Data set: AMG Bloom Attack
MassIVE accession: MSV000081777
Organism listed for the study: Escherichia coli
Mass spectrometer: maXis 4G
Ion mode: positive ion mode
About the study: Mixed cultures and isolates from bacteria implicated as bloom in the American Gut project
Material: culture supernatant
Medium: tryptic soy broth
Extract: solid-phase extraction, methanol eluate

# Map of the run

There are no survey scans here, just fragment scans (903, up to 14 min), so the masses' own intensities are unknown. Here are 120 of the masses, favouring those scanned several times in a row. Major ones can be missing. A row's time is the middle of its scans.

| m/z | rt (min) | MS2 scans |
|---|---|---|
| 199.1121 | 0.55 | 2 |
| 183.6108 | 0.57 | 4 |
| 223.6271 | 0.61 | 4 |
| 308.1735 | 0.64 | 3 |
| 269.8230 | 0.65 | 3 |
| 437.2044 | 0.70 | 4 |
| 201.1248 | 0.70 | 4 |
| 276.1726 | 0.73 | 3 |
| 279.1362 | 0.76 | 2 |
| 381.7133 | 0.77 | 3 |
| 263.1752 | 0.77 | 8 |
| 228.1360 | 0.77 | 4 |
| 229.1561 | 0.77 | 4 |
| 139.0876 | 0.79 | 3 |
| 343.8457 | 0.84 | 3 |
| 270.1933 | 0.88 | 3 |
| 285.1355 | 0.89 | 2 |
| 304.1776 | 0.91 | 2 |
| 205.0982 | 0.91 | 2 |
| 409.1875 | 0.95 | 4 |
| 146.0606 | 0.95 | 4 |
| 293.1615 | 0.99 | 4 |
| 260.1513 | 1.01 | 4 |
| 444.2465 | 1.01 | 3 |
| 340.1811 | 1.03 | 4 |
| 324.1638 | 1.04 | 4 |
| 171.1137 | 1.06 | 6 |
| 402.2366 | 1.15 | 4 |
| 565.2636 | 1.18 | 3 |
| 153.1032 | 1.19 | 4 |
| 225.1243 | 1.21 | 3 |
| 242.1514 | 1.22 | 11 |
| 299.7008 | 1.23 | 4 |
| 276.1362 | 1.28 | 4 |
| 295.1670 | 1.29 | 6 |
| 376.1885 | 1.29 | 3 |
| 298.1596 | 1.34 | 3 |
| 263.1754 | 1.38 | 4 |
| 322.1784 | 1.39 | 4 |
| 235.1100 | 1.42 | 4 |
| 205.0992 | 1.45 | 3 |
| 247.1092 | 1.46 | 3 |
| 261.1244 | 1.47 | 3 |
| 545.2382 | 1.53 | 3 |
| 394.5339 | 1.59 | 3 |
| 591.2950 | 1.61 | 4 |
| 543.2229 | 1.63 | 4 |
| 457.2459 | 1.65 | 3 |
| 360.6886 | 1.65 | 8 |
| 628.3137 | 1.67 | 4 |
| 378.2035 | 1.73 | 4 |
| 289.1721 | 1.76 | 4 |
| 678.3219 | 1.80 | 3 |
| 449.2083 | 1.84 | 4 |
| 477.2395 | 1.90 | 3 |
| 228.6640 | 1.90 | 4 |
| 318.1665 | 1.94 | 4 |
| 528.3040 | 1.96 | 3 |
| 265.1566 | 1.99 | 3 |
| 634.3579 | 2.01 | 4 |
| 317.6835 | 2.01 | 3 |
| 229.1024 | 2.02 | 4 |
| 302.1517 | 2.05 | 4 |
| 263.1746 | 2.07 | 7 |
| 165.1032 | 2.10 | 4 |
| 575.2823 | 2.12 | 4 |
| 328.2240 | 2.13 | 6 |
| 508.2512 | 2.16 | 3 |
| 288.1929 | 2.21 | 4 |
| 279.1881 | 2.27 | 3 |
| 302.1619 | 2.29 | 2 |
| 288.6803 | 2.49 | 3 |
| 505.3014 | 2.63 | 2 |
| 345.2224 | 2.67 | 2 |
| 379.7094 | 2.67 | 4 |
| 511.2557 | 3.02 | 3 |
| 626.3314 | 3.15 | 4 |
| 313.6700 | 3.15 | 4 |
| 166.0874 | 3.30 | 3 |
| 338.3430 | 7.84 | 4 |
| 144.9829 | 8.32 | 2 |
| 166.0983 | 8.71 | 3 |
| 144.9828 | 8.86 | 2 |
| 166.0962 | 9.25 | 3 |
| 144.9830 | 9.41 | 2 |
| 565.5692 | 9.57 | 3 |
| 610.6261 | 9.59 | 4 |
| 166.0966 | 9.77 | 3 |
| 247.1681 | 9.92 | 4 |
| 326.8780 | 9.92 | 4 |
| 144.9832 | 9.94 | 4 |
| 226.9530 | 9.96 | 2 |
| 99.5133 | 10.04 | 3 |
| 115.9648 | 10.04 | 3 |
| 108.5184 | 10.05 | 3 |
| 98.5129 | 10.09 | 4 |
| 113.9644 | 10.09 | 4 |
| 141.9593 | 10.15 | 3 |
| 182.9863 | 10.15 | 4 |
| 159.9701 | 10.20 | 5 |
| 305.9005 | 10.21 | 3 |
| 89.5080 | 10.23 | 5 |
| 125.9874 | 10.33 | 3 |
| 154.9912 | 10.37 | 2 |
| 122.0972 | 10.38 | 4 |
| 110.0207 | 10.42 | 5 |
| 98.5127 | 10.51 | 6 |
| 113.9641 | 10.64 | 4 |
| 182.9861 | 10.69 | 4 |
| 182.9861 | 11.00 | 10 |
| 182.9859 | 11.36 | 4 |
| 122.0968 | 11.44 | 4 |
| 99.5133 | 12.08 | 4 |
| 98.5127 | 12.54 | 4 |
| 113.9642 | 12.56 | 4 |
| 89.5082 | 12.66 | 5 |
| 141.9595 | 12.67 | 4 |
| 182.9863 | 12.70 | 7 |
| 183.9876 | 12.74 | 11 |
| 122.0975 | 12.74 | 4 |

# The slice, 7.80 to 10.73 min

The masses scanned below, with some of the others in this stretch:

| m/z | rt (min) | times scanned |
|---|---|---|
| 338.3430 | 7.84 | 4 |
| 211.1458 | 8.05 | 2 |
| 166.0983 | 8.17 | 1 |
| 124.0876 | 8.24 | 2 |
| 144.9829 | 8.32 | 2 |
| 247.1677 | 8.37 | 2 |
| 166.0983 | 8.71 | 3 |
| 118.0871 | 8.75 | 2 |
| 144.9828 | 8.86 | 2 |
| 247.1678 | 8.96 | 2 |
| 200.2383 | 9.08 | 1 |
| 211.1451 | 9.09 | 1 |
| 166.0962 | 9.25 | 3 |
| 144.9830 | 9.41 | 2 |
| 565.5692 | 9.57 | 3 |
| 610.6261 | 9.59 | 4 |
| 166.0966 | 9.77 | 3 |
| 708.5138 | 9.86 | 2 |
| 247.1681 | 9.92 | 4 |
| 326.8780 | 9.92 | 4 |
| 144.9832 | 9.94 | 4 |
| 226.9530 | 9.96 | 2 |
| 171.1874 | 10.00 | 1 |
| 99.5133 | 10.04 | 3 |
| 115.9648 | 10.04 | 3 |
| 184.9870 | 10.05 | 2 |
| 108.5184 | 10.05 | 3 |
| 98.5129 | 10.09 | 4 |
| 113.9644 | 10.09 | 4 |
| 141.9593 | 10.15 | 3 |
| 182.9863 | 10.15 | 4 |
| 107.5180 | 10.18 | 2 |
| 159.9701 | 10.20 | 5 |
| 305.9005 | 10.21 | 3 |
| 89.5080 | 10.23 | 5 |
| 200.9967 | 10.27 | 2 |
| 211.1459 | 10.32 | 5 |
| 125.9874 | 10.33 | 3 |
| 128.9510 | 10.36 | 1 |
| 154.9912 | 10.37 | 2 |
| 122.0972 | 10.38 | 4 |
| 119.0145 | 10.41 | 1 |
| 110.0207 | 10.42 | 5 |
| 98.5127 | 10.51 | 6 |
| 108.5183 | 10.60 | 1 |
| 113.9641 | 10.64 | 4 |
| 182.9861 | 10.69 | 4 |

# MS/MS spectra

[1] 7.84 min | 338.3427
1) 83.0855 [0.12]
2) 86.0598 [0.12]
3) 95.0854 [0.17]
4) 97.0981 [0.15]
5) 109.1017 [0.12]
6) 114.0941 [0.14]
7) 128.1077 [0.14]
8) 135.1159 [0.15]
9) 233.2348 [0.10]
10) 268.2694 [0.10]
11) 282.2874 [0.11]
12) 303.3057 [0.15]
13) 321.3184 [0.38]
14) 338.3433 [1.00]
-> Ion formula C22H44NO+; adduct and structure open.

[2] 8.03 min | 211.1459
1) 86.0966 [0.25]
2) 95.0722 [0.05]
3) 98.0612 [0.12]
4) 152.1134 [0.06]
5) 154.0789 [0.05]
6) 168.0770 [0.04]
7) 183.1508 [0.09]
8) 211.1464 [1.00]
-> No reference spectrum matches. Formula: undetermined. Precursor loses CO to 183.1508. Fragments with one fitting formula: 98.0612 C5H8NO+, 86.0966 C5H12N+. Possible markers: 86.0966 (leucine or isoleucine immonium).

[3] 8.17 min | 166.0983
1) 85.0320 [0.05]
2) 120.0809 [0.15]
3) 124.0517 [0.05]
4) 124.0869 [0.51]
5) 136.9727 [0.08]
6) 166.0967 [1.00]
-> Ion C8H12N3O+, likely [M+H]+ of C8H11N3O; structure open. This scan alone may not settle the call. Estimated probability 0.79.
Peak formulas, by exact mass:
  124.0517 = C5H6N3O+ (loss of C3H6)
  124.0869 = C6H10N3+ (loss of C2H2O)
  166.0967 = precursor

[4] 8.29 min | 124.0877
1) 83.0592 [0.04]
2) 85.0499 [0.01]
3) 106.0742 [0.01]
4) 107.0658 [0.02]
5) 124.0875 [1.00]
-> Ion formula C6H10N3+; adduct and structure open. This scan alone may not settle the call.

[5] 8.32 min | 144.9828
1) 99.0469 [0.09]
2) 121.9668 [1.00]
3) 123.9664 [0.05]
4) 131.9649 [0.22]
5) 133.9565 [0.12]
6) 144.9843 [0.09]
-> Ion formula probably C5H2N2NaS+. This scan alone may not settle the call. Much of the strong signal is not assigned to this ion.

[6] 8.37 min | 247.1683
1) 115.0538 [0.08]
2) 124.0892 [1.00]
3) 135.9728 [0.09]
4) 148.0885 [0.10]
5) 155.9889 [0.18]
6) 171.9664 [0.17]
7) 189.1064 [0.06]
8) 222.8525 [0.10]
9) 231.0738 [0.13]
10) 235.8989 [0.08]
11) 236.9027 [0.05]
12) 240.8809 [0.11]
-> Ion formula C12H19N6+; adduct and structure open. This scan alone may not settle the call. Much of the strong signal is not assigned to this ion.

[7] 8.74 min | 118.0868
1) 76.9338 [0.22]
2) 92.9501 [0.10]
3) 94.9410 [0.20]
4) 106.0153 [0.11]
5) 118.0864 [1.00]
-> Ion formula C5H12NO2+; adduct and structure open. This scan alone may not settle the call.

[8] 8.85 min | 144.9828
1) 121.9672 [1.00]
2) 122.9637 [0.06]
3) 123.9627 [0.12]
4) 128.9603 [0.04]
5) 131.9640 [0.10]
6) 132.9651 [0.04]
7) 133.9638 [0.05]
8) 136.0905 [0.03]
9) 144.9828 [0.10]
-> Reads as inorganic or metal-containing ion. This scan alone may not settle the call. Estimated probability 0.73.

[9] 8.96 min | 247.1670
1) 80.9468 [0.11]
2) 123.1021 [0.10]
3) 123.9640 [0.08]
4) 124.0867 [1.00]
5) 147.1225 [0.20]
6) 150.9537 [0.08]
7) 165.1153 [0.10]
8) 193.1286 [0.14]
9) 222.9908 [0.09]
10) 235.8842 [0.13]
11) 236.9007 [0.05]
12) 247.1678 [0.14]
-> Ion formula C12H19N6+; adduct and structure open. This scan alone may not settle the call. Estimated probability 0.97.
Peak formulas, by exact mass:
  124.0867 = C6H10N3+ (loss of C6H9N3)
  247.1678 = precursor

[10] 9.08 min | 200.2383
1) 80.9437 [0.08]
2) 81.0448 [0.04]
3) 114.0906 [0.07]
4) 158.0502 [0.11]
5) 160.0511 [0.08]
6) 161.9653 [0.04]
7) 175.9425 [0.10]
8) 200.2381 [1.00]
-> Ion formula probably C13H30N+. This scan alone may not settle the call.

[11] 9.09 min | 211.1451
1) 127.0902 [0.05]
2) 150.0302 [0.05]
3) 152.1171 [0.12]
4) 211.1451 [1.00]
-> Ion formula probably C11H19N2O2+. This scan alone may not settle the call.

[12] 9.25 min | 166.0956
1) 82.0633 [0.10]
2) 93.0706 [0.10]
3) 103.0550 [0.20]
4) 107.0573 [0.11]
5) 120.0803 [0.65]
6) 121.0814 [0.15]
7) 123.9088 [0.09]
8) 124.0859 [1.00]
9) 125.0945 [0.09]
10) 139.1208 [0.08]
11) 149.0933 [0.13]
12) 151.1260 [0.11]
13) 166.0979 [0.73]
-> Ion C8H12N3O+, likely [M+H]+ of C8H11N3O; structure open. Estimated probability 0.81.
Peak formulas, by exact mass:
  82.0633 = C5H8N+ (loss of C3H4N2O)
  93.0706 = C7H9+ (loss of CH3N3O)
  124.0859 = C6H10N3+ (loss of C2H2O)
  166.0979 = precursor
Candidates for C8H11N3O [M+H]+, with the chance of each:
  CC(=O)Nc1cc(C)cc(N)n1 (in silico), p=4%
  CC(=O)Nc1nc(N)ccc1C (in silico), p=3%
  CC(=O)Nc1ccc(C)c(N)n1 (in silico), p=3%
  something else, p=90%

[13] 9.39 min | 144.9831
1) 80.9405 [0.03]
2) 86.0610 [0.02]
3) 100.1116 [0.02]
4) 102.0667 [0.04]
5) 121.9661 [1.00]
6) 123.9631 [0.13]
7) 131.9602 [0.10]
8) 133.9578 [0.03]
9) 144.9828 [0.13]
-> Reads as inorganic or metal-containing ion. Estimated probability 0.80.

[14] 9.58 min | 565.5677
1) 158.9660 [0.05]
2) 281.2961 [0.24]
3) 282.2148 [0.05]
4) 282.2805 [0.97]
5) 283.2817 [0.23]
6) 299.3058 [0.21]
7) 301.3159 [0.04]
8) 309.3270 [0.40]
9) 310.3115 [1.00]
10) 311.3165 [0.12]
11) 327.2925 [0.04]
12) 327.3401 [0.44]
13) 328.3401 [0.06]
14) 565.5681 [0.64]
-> Likely N-[2-(hexadecanoylamino)ethyl]octadecanamide, CCCCCCCCCCCCCCCCCC(=O)NCCNC(=O)CCCCCCCCCCCCCCC or a close isomer (C36H72N2O2, [M+H]+). Estimated probability 0.72.
Peak formulas, by exact mass:
  281.2961 = C18H37N2+
  282.2805 = C18H36NO+
  299.3058 = C18H39N2O+
  309.3270 = C20H41N2+
  310.3115 = C20H40NO+
  565.5681 = precursor

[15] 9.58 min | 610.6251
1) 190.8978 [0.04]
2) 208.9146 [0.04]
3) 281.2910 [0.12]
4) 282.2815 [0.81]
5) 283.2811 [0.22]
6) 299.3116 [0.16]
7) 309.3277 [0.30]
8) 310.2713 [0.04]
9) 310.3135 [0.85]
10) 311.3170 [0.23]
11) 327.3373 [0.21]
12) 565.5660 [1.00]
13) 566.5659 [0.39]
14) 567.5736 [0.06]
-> Ion formula probably C38H80N3O2+. This ion alone may not settle the call.

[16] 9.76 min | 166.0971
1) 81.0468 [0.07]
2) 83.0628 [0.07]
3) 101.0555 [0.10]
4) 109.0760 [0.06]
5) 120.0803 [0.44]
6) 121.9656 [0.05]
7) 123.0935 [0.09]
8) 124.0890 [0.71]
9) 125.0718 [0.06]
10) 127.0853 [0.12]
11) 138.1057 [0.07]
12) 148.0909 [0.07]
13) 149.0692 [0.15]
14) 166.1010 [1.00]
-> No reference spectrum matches. Formula candidates: C8H12N3O+, score 0.93. Top candidate: [M+H]+ of C8H11N3O. If C8H12N3O+: assigned product ions: 149.0692 C8H9N2O+, 127.0853 C6H11N2O+, 125.0718 C6H9N2O+, 109.0760 C6H9N2+. Precursor loses NH3 to 149.0692.

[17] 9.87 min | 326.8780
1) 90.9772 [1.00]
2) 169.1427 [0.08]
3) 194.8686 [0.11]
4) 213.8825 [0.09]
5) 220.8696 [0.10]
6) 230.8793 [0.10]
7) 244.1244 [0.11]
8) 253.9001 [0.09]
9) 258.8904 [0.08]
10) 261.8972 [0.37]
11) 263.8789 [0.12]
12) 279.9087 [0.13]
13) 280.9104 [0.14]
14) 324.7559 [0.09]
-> Likely salt cluster ion: C2H6O6Cl2Na4K+. This scan alone may not settle the call. Estimated probability 0.92.

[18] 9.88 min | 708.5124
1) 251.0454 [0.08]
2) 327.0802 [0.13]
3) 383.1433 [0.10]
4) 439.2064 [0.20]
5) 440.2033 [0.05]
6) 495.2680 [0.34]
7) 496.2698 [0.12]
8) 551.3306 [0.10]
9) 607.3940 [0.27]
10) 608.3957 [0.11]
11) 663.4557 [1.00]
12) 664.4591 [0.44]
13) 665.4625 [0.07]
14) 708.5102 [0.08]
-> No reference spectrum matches. Formula candidates: C37H75NO9P+, score 0.12. Precursor loses C2H7N to 663.4557.

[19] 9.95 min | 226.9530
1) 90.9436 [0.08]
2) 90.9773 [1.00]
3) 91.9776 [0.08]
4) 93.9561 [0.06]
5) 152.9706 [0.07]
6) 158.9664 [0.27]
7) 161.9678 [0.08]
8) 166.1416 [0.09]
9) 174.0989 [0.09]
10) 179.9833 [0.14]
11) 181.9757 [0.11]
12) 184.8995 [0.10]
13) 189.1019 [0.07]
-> Reads as salt cluster ion. Estimated probability 0.80.

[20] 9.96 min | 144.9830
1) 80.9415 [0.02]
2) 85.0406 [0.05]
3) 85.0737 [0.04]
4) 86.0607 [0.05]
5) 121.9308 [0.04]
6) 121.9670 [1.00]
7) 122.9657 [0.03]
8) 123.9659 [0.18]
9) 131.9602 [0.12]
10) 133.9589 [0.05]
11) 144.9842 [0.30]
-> Reads as inorganic or metal-containing ion. Estimated probability 0.80.

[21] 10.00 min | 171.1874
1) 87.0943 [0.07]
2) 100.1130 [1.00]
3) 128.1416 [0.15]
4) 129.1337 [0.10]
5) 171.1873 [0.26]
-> Ion C10H23N2+, likely [M+H]+ of C10H22N2; structure open. This scan alone may not settle the call. Estimated probability 0.86.
Peak formulas, by exact mass:
  100.1130 = C6H14N+ (loss of C4H9N)
  128.1416 = C8H18N+ (loss of C2H5N)

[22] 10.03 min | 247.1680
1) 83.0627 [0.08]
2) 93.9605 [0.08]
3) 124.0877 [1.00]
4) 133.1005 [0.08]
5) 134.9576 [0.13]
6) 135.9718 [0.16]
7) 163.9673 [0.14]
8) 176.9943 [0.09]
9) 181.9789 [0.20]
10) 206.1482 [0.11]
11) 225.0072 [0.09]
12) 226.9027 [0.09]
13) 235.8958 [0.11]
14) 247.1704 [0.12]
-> Ion formula C12H19N6+; adduct and structure open. This scan alone may not settle the call. Estimated probability 0.94.
Peak formulas, by exact mass:
  124.0877 = C6H10N3+ (loss of C6H9N3)

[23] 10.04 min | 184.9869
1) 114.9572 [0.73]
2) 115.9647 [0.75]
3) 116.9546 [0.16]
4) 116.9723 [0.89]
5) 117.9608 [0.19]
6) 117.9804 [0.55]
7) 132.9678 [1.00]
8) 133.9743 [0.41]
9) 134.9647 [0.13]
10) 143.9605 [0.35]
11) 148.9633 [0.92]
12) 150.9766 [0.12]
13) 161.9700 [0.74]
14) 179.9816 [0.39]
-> Reads as inorganic or metal-containing ion. This scan alone may not settle the call. Estimated probability 0.78.

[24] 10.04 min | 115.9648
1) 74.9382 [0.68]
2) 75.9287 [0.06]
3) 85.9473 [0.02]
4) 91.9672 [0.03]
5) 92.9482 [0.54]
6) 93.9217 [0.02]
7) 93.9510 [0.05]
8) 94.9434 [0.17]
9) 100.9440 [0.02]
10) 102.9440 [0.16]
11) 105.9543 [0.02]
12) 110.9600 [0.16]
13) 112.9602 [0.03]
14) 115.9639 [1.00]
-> Reads as inorganic or metal-containing ion. Estimated probability 0.80.

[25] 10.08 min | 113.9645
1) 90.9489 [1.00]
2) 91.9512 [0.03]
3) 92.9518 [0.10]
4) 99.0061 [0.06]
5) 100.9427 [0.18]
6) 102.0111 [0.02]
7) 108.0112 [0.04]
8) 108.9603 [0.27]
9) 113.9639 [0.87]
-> Likely iron adduct ion: FeC2H4NO+. Estimated probability 0.96.

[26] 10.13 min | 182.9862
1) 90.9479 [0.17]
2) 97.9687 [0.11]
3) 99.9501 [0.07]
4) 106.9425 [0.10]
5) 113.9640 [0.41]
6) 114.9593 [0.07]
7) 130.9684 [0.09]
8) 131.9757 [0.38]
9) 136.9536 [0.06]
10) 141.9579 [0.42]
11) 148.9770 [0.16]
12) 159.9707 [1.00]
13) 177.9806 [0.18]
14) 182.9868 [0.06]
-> Reads as inorganic or metal-containing ion. Estimated probability 0.80.

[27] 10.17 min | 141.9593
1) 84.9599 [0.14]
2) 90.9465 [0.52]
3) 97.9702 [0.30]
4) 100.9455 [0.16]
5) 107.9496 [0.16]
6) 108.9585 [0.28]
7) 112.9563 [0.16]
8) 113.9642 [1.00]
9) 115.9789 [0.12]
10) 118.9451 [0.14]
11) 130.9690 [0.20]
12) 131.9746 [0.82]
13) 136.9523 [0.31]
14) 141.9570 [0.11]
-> Reads as inorganic or metal-containing ion. Estimated probability 0.80.

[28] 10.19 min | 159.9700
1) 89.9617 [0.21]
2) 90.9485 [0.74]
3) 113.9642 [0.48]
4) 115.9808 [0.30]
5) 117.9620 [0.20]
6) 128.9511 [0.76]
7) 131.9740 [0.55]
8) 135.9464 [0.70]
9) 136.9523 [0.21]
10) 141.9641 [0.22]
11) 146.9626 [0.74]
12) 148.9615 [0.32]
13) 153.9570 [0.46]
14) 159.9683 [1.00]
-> Reads as inorganic or metal-containing ion. This scan alone may not settle the call. Estimated probability 0.78.

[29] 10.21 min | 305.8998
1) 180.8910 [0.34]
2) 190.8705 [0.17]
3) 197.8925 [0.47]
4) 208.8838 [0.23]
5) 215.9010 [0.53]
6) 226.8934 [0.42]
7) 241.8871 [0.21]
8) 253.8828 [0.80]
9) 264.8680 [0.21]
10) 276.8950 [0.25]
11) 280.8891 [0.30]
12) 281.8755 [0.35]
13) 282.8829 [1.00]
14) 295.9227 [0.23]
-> Reads as inorganic or metal-containing ion. This scan alone may not settle the call. Estimated probability 0.78.

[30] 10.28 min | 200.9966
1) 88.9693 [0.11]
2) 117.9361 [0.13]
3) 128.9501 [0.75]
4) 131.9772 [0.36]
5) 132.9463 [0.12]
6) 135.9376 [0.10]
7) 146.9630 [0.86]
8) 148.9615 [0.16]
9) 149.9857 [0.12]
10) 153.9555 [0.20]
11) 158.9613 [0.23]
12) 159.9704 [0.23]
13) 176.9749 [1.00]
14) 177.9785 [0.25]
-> Reads as inorganic or metal-containing ion. Estimated probability 0.80.

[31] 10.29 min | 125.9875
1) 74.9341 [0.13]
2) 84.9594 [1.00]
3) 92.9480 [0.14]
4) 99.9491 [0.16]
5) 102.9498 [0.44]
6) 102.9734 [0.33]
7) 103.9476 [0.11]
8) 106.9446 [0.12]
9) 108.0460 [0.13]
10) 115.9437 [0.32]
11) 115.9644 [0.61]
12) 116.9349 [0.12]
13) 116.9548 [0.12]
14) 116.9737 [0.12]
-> Reads as inorganic or metal-containing ion. This scan alone may not settle the call. Estimated probability 0.75.

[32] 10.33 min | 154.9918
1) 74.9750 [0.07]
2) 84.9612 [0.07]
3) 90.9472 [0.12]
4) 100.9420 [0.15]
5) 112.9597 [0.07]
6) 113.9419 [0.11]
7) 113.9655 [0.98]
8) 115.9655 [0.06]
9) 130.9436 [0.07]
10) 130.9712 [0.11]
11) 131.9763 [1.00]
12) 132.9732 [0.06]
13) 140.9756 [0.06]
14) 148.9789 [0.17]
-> Reads as inorganic or metal-containing ion. This scan alone may not settle the call. Estimated probability 0.73.

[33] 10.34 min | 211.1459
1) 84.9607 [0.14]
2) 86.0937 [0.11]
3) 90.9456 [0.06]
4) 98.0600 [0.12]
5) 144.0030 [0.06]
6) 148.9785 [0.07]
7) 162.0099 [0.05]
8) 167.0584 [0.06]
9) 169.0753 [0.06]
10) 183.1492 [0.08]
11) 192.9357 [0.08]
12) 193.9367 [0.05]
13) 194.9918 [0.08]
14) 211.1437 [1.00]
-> Ion formula C11H19N2O2+; adduct and structure open. This scan alone may not settle the call.

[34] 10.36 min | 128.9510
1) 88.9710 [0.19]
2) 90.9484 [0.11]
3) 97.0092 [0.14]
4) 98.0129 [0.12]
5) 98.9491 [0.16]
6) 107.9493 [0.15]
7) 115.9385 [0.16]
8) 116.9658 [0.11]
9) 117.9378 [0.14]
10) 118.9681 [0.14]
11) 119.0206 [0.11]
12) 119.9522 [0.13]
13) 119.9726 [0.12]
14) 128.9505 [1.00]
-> Ion formula probably C2H3Cl2O2+. This scan alone may not settle the call. Much of the strong signal is not assigned to this ion.

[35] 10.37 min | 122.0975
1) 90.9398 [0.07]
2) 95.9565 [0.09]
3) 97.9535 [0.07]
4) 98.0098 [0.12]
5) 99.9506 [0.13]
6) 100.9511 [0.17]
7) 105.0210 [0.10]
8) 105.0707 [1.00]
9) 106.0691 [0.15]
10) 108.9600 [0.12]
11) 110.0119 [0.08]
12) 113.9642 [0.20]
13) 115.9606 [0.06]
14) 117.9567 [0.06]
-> Ion formula probably C8H12N+. Estimated probability 0.79.
Peak formulas, by exact mass:
  105.0707 = C8H9+ (loss of NH3)

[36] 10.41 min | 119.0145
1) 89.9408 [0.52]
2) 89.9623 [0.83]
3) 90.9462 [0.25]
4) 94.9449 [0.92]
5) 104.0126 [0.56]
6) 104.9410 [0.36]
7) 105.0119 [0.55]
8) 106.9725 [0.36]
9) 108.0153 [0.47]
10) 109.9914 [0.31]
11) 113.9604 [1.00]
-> Reads as inorganic or metal-containing ion. This scan alone may not settle the call. Estimated probability 0.75.

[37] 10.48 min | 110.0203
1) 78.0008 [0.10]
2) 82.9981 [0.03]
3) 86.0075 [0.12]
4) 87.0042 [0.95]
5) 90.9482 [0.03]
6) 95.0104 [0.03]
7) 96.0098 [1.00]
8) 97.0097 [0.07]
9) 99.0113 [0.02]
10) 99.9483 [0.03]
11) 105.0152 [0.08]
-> Reads as inorganic or metal-containing ion. This scan alone may not settle the call. Estimated probability 0.90.

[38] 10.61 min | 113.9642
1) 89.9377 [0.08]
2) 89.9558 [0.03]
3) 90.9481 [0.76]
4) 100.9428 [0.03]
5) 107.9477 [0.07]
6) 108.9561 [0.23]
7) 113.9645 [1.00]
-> Reads as inorganic or metal-containing ion. Estimated probability 0.80.

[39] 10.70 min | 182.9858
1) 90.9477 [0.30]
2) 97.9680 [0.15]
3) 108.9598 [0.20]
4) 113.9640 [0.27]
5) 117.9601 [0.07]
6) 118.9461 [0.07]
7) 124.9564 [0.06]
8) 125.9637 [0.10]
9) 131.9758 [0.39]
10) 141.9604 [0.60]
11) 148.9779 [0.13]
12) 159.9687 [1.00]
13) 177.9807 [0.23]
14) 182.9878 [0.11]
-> Reads as inorganic or metal-containing ion. Estimated probability 0.80.

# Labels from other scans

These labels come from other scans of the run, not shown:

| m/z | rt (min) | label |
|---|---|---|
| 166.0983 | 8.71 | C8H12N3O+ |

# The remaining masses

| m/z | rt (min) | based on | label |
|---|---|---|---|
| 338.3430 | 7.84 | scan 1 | probably C22H44NO+ |
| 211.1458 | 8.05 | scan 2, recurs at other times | unknown (perhaps background, or a peak's tail) |
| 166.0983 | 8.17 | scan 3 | probably C8H11N3O [M+H]+ |
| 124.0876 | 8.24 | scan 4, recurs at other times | probably C6H10N3+ (perhaps background, or a peak's tail) |
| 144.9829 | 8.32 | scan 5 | tentatively C5H2N2NaS+ (the spectrum may be mixed) |
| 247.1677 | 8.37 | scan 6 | probably C12H19N6+ (the spectrum may be mixed) |
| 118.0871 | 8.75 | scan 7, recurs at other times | probably C5H12NO2+ (perhaps background, or a peak's tail) |
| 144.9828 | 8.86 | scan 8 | probably an inorganic or metal-containing ion |
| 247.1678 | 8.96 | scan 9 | probably C12H19N6+ |
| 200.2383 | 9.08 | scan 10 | tentatively C13H30N+ |
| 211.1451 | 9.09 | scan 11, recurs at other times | tentatively C11H19N2O2+ (perhaps background, or a peak's tail) |
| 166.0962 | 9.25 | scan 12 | probably C8H11N3O [M+H]+ |
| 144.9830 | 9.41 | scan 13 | probably an inorganic or metal-containing ion |
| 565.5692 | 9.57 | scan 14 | likely N-[2-(hexadecanoylamino)ethyl]octadecanamide or an isomer, C36H72N2O2 [M+H]+, usually a lab contaminant |
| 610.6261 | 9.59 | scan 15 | tentatively C38H80N3O2+ |
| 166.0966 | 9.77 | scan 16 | unknown |
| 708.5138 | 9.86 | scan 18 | unknown |
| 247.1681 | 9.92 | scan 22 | probably C12H19N6+ |
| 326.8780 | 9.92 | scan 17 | probably a salt cluster ion |
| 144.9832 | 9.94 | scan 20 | probably an inorganic or metal-containing ion |
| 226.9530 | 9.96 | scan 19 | probably a salt cluster ion |
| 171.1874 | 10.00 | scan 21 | probably C10H22N2 [M+H]+ |
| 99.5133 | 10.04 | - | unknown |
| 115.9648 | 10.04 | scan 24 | probably an inorganic or metal-containing ion |
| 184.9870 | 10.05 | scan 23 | probably an inorganic or metal-containing ion |
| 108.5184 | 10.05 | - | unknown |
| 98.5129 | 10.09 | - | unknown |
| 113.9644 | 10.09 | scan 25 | probably an iron adduct ion |
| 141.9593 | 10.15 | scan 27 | probably an inorganic or metal-containing ion |
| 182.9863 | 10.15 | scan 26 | probably an inorganic or metal-containing ion |
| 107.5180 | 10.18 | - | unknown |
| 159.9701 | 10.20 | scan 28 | probably an inorganic or metal-containing ion |
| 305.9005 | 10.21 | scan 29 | probably an inorganic or metal-containing ion |
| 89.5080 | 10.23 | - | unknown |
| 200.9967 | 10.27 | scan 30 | probably an inorganic or metal-containing ion |
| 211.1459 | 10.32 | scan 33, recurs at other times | probably C11H19N2O2+ (perhaps background, or a peak's tail) |
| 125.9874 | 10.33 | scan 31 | probably an inorganic or metal-containing ion |
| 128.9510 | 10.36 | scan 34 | tentatively C2H3Cl2O2+ (the spectrum may be mixed) |
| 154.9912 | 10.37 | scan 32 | probably an inorganic or metal-containing ion |
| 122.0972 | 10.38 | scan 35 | tentatively C8H12N+ |
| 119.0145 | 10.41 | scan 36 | probably an inorganic or metal-containing ion |
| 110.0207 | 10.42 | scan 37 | probably an inorganic or metal-containing ion |
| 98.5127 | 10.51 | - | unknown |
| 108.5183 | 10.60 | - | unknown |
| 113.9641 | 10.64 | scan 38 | probably an inorganic or metal-containing ion |
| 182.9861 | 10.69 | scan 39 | probably an inorganic or metal-containing ion |